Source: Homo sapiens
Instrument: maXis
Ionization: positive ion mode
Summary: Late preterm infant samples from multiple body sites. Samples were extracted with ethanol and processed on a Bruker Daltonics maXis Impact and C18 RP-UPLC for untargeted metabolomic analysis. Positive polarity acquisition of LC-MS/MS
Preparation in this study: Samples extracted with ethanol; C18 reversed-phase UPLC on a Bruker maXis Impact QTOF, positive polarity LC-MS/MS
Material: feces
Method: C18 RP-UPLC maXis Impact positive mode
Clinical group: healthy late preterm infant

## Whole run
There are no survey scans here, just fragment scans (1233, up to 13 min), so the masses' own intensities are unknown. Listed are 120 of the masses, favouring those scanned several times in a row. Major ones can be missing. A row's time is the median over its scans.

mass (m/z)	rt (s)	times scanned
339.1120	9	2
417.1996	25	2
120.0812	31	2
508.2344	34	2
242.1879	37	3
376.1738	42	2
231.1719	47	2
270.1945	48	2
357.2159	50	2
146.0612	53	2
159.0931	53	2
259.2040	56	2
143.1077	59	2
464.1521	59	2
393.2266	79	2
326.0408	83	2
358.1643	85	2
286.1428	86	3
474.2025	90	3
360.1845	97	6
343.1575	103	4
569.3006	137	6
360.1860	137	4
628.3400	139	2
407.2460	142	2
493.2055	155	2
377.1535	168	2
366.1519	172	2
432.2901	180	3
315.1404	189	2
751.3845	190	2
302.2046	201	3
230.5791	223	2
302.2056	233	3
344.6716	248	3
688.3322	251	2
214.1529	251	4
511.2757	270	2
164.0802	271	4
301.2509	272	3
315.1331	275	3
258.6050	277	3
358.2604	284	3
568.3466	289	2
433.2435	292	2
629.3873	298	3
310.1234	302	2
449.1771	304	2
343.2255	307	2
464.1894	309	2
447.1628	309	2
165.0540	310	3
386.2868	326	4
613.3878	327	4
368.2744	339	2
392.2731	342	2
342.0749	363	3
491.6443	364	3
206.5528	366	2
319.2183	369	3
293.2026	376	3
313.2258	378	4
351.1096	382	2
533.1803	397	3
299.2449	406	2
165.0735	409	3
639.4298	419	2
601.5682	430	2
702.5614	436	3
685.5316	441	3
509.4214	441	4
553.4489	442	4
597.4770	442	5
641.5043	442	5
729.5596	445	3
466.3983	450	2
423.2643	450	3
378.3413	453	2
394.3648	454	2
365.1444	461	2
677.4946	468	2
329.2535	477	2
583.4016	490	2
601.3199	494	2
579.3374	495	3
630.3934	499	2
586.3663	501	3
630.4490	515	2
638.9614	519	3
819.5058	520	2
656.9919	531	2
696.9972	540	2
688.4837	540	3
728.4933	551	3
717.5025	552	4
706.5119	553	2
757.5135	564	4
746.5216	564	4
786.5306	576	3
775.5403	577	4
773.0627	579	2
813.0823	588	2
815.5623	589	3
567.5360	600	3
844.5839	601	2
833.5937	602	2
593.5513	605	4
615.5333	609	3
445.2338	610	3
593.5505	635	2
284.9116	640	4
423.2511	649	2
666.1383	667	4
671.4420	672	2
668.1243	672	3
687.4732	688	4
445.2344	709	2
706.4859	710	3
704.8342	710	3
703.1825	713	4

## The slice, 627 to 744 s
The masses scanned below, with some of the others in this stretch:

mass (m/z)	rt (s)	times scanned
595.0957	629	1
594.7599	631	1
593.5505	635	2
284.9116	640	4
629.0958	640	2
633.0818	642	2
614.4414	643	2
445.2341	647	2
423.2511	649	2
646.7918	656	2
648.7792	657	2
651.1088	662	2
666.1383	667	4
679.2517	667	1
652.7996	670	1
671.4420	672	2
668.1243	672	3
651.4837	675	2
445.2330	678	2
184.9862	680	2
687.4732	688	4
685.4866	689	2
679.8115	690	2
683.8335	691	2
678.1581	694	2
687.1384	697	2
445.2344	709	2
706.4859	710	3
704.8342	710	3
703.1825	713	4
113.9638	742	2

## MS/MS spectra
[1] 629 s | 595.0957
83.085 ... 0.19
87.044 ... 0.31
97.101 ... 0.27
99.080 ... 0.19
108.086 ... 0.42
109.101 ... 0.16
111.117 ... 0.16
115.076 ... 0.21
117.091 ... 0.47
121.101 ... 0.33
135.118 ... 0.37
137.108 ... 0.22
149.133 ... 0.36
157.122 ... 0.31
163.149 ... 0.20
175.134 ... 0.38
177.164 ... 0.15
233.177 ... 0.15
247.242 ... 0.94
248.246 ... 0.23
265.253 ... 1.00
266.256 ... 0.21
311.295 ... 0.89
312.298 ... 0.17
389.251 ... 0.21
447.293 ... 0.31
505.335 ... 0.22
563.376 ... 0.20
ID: Low-mass fragments fit 111.117 C8H15+, 97.101 C7H13+, 87.044 C4H7O2+, 83.085 C6H11+. No formula scored well. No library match.

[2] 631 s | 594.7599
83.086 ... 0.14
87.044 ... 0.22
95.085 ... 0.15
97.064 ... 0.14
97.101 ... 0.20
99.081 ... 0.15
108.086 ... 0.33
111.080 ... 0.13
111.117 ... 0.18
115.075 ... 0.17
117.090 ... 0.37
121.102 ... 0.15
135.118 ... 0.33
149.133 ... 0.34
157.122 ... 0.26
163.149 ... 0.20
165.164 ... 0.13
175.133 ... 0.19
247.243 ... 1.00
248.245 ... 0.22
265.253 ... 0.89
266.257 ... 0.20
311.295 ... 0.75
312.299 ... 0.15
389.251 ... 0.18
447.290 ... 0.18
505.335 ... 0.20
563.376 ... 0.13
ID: Low-mass fragments fit 135.118 C10H15+, 111.117 C8H15+, 97.101 C7H13+, 87.044 C4H7O2+, 83.086 C6H11+. No formula scored well. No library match.

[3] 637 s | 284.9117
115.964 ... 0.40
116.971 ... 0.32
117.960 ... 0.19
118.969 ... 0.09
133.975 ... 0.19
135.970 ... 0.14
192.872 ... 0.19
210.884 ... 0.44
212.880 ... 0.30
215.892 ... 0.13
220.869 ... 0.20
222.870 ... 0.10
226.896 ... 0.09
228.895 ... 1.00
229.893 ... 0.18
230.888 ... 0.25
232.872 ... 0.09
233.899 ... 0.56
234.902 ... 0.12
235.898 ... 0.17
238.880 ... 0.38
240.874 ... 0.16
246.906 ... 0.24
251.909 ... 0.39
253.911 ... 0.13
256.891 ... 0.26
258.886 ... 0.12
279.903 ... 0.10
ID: Likely inorganic or metal-containing ion.

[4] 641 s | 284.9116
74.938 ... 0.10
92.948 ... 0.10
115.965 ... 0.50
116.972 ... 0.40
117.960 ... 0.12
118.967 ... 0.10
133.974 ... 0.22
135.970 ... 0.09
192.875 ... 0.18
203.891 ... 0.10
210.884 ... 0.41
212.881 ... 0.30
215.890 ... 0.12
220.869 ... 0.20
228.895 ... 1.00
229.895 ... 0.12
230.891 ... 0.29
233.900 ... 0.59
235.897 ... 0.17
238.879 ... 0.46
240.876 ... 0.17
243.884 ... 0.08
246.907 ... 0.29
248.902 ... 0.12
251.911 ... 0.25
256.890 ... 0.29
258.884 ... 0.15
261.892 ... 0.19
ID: Likely inorganic or metal-containing ion.

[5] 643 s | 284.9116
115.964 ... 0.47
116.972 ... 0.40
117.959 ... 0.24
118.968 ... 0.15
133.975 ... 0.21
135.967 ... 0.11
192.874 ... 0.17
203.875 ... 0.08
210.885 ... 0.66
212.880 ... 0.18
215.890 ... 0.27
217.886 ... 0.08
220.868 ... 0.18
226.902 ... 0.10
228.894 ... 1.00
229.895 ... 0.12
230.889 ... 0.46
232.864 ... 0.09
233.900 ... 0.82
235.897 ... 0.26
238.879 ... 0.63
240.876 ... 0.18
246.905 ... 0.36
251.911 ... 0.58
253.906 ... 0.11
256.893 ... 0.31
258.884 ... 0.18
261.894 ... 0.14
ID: Likely inorganic or metal-containing ion.

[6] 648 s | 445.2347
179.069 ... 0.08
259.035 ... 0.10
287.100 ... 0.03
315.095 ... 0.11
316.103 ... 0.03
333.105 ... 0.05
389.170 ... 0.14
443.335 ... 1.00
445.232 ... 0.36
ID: Ion formula probably C20H39NaO7P+. Much of the strong signal is not assigned to this ion.

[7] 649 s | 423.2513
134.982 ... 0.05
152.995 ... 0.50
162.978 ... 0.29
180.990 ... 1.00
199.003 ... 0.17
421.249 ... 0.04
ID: [M+H]+ of C20H39O7P; best candidate, uncertain: dibutyl 2-dibutoxyphosphorylbutanedioate, CCCCOC(=O)CC(C(=O)OCCCC)P(=O)(OCCCC)OCCCC. A better scan would help confirm this.
Annotated peaks: 180.990 C4H6O6P+ | 162.978 C4H4O5P+ | 152.995 C3H6O5P+
Structure candidates for C20H39O7P [M+H]+, most likely first: dibutyl 2-dibutoxyphosphorylbutanedioate, CCCCOC(=O)CC(C(=O)OCCCC)P(=O)(OCCCC)OCCCC (58%) | not listed (42%)

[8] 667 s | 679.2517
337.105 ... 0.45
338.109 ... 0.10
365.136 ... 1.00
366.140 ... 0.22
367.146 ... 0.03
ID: Candidate ion formulas, none certain: C40H39O10+ 0.12. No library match.

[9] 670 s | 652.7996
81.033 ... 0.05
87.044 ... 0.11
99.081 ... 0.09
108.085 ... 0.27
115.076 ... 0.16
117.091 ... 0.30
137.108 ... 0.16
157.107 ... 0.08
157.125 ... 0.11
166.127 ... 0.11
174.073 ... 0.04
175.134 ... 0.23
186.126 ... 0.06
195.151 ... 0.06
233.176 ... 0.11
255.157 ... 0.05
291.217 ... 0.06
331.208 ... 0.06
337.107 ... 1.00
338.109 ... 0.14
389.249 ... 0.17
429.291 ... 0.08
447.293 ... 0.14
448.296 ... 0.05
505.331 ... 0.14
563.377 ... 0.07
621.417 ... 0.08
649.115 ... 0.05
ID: Low-mass fragments fit 157.125 C9H17O2+, 87.044 C4H7O2+. No formula scored well. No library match.

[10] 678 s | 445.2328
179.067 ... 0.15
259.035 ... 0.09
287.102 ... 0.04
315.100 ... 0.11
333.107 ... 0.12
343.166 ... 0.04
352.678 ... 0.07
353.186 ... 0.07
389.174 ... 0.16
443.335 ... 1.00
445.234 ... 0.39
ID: Ion formula probably C20H39NaO7P+.

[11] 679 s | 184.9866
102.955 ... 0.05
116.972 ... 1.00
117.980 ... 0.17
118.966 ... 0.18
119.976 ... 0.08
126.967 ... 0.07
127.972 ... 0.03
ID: Likely inorganic or metal-containing ion.

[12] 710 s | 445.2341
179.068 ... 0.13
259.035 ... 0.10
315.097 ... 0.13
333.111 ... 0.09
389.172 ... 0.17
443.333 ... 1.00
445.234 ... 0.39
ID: Ion formula probably C20H39NaO7P+.

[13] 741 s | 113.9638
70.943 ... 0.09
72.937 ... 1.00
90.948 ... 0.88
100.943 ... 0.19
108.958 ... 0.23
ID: Likely inorganic or metal-containing ion.

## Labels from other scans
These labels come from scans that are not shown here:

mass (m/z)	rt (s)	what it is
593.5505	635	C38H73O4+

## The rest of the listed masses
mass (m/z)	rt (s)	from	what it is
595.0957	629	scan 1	unassigned
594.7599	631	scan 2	unassigned
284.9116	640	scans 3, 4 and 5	probably an inorganic or metal-containing ion
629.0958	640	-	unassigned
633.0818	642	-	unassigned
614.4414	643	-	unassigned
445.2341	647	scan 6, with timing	probably [M+Na]+ of the molecule that gives 423.2511 (tentatively dibutyl 2-dibutoxyphosphorylbutanedioate), usually a lab contaminant
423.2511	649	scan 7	tentatively dibutyl 2-dibutoxyphosphorylbutanedioate, C20H39O7P [M+H]+, usually a lab contaminant
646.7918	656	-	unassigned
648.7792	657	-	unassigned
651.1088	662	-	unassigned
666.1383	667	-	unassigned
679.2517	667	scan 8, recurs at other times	unassigned (perhaps background, or a peak's tail)
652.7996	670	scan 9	unassigned
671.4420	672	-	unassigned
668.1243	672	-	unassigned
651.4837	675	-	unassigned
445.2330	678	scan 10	tentatively C20H39NaO7P+
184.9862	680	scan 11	probably an inorganic or metal-containing ion
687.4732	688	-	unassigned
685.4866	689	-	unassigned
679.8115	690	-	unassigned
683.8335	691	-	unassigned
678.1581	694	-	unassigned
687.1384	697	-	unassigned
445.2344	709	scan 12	tentatively C20H39NaO7P+
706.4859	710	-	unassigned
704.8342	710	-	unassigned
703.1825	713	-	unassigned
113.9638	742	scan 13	probably an inorganic or metal-containing ion

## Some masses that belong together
- At 649 s, 2 masses probably come from one molecule, tentatively dibutyl 2-dibutoxyphosphorylbutanedioate (C20H39O7P), usually a lab contaminant: 423.2511 [M+H]+ and 445.2341 [M+Na]+.